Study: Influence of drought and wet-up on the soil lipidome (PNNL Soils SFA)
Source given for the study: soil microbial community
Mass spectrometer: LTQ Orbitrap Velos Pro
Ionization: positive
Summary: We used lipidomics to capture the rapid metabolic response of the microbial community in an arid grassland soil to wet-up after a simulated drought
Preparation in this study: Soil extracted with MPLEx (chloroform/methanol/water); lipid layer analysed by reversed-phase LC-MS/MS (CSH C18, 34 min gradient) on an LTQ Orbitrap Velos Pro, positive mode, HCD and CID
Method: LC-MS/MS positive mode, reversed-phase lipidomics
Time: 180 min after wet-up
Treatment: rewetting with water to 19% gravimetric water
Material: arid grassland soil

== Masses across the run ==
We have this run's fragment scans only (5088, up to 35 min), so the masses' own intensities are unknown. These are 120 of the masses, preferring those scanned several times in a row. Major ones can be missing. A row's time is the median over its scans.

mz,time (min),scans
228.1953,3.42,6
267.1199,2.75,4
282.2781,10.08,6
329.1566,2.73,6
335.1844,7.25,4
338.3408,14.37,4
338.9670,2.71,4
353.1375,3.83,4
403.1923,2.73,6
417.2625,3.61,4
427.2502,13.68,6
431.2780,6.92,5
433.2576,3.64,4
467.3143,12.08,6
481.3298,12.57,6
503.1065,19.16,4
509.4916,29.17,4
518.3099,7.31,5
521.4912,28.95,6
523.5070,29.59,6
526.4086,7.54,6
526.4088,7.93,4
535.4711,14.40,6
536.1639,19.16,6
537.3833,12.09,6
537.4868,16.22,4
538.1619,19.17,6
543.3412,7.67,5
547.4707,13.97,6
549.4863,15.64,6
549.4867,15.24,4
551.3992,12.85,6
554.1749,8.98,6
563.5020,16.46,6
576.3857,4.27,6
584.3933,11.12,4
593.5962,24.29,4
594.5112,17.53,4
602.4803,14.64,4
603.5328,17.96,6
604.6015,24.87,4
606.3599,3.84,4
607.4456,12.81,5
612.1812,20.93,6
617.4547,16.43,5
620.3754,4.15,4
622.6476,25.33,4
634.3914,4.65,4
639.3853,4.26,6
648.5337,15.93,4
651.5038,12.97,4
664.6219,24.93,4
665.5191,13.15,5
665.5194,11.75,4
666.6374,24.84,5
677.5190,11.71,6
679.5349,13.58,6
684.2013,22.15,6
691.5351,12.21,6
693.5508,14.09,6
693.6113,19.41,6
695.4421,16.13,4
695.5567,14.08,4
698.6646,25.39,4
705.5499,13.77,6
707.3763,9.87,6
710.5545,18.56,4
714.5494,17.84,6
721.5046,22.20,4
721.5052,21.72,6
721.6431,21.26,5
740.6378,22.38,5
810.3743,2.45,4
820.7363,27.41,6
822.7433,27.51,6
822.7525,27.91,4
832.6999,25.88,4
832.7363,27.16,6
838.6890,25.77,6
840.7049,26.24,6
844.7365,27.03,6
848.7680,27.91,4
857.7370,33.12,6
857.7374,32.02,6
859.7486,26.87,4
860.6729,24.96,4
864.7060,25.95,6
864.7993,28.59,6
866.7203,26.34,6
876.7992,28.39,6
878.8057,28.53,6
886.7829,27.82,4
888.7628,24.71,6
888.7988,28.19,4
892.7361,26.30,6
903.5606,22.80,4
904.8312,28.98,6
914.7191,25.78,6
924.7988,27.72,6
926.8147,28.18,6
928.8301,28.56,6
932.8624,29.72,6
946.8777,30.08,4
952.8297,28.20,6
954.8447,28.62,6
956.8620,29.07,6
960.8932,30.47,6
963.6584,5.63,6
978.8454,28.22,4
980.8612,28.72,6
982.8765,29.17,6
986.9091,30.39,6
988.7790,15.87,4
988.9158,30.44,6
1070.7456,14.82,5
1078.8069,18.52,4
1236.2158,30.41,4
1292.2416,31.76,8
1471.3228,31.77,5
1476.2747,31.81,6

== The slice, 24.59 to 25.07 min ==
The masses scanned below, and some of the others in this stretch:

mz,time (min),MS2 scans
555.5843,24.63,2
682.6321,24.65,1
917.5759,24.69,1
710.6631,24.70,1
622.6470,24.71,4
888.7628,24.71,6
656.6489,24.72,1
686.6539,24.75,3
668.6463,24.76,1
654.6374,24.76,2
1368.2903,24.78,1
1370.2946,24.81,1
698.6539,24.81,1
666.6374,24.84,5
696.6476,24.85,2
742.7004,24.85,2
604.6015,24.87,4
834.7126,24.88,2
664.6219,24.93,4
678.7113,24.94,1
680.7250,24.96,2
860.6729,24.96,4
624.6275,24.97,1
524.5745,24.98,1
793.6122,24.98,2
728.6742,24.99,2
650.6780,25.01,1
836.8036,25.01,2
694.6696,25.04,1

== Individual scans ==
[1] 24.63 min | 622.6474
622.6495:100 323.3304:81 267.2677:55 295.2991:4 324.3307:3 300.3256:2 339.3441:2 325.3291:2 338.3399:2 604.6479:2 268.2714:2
Best ion formula, uncertain: C41H84NO2+.
Peak assignments:
622.6495: C41H84NO2+ (precursor)
323.3304: C22H43O+
295.2991: C20H39O+
267.2677: C18H35O+

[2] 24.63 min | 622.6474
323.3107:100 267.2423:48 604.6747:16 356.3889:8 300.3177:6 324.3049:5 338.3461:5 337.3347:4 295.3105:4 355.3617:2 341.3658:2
Best ion formula, uncertain: C41H84NO2+. A better scan would help confirm this. Much of the strong signal is not assigned to this ion.

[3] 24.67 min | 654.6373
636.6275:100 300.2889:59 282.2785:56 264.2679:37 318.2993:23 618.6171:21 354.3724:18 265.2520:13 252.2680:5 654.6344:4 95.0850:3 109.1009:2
Likely the lipid Cer 41:0;O3 (C41H83NO4, [M+H]+).
Peak assignments:
654.6344: C41H84NO4+ (precursor)
636.6275: C41H82NO3+ (loss of H2O)
618.6171: C41H80NO2+ (loss of 2 H2O)
354.3724: C23H48NO+
318.2993: C18H40NO3+
300.2889: C18H38NO2+
282.2785: C18H36NO+
265.2520: C18H33O+
264.2679: C18H34N+
252.2680: C17H34N+

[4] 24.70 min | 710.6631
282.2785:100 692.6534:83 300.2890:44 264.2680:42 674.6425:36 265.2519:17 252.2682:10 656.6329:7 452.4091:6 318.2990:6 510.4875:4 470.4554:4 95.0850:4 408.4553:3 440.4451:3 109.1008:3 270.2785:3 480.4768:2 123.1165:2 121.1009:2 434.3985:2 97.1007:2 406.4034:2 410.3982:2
A weak lead: Cer 44:1;O4, C44H87NO5, [M+H]+.
Peak assignments:
692.6534: C44H86NO4+ (loss of H2O)
674.6425: C44H84NO3+ (loss of 2 H2O)
656.6329: C44H82NO2+ (loss of 3 H2O)
510.4875: C32H64NO3+
470.4554: C29H60NO3+
452.4091: C28H54NO3+
318.2990: C18H40NO3+
300.2890: C18H38NO2+
282.2785: C18H36NO+
265.2519: C18H33O+
264.2680: C18H34N+
252.2682: C17H34N+

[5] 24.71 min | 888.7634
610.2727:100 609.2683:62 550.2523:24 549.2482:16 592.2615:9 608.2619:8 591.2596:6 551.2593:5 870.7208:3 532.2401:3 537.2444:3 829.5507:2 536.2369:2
Best ion formula, uncertain: C55H102NO7+. Much of the strong signal is not assigned to this ion.

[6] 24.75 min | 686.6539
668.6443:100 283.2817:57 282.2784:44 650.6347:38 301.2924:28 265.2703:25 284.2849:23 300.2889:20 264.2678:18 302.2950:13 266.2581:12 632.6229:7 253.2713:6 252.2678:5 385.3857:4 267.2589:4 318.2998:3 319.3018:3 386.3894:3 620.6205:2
Best ion formula, uncertain: C42H86NO5+. What was isolated is the M+2 isotope of that ion.

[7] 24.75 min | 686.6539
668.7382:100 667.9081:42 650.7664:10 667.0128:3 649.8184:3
Reads as inorganic or metal-containing ion. A better scan would help confirm this.

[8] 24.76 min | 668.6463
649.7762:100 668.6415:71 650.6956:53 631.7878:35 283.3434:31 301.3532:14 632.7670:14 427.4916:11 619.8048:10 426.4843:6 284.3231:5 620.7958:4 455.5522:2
Reads as inorganic or metal-containing ion.

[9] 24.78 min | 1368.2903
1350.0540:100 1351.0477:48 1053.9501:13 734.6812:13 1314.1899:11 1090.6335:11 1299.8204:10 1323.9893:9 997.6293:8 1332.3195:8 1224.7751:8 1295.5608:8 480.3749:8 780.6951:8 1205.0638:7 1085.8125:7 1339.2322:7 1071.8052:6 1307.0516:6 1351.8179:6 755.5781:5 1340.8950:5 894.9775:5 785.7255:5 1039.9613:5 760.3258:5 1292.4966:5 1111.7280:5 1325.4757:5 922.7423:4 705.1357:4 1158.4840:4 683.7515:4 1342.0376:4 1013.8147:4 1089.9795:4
Best ion formula, uncertain: C84H171N2O10+. Another ion of the same compound would help confirm this. Much of the strong signal is not assigned to this ion.

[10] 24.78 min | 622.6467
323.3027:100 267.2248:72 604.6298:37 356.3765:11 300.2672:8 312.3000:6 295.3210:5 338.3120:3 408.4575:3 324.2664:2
Best ion formula, uncertain: C41H84NO2+. A better scan would help confirm this. Much of the strong signal is not assigned to this ion.

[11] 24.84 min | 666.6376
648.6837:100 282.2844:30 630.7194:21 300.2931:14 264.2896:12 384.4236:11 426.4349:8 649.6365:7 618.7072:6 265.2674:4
Best ion formula, uncertain: C42H84NO4+. Much of the strong signal is not assigned to this ion.

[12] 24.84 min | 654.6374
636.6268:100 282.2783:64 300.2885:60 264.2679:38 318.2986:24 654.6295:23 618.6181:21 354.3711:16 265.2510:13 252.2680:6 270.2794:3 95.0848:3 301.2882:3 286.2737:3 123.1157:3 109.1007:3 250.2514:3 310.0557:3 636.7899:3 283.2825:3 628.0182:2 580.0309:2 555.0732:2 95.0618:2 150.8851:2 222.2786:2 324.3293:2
Likely the lipid Cer 41:0;O3 (C41H83NO4, [M+H]+).
Peak assignments:
636.6268: C41H82NO3+ (loss of H2O)
618.6181: C41H80NO2+ (loss of 2 H2O)
354.3711: C23H48NO+
318.2986: C18H40NO3+
300.2885: C18H38NO2+
282.2783: C18H36NO+
265.2510: C18H33O+
264.2679: C18H34N+
252.2680: C17H34N+

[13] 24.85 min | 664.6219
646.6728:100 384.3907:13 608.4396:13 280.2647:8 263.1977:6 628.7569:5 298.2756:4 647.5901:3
Ion formula C42H82NO4+; adduct and structure open. A better scan would help confirm this. Much of the strong signal is not assigned to this ion.

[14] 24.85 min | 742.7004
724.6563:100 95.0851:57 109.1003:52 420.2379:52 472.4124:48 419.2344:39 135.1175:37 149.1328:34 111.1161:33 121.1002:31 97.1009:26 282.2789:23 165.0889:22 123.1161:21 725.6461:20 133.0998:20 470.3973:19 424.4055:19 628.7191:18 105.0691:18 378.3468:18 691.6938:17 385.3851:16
Small ions: 123.1161 C9H15+, 111.1161 C8H15+, 109.1003 C8H13+, 105.0691 C8H9+, 97.1009 C7H13+, 95.0851 C7H11+. No formula scored well. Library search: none.

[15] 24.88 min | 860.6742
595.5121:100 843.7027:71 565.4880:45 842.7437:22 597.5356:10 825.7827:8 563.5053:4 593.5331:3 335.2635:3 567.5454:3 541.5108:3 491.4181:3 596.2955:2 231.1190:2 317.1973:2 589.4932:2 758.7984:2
Best ion formula, uncertain: C55H90NO6+.

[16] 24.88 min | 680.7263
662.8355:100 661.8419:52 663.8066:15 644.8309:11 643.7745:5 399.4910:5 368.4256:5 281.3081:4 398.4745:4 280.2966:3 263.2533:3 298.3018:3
Reads as inorganic or metal-containing ion.

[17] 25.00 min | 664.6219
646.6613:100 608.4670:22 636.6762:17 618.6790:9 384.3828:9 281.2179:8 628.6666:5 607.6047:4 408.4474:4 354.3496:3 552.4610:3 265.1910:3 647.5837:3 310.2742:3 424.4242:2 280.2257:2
Ion formula C42H82NO4+; adduct and structure open. A better scan would help confirm this. Much of the strong signal is not assigned to this ion.

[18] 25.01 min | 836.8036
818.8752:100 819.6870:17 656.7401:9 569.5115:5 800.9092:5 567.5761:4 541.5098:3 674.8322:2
Ion formula C53H106NO5+; adduct and structure open. A better scan would help confirm this. Much of the strong signal is not assigned to this ion.

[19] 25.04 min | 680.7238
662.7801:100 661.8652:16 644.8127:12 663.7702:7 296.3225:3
Reads as inorganic or metal-containing ion.

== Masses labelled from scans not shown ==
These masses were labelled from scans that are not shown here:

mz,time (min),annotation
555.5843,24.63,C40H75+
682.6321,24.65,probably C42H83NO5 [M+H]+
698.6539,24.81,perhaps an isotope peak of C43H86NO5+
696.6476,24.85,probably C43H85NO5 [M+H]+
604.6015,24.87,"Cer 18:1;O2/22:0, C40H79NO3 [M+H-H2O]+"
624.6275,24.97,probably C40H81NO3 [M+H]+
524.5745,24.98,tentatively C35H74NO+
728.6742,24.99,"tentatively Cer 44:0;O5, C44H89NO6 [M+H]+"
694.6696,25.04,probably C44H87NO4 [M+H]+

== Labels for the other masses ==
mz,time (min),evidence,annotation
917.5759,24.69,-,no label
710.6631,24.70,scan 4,"tentatively Cer 44:1;O4, C44H87NO5 [M+H]+"
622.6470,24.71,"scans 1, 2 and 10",tentatively C41H84NO2+
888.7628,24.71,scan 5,tentatively C55H102NO7+ (the spectrum may be mixed)
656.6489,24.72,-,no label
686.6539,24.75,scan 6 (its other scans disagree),perhaps an isotope peak of C42H86NO5+
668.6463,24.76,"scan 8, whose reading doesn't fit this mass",no label
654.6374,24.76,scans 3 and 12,"likely Cer 41:0;O3, C41H83NO4 [M+H]+"
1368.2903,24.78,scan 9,tentatively C84H171N2O10+ (the spectrum may be mixed)
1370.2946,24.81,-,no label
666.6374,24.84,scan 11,tentatively C42H84NO4+ (the spectrum may be mixed)
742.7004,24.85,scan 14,no label
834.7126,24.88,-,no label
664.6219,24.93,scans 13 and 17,probably C42H82NO4+ (the spectrum may be mixed)
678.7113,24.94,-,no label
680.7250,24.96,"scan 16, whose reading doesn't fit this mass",no label
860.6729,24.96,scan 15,tentatively C55H90NO6+
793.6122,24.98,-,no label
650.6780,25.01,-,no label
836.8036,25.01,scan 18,probably C53H106NO5+ (the spectrum may be mixed)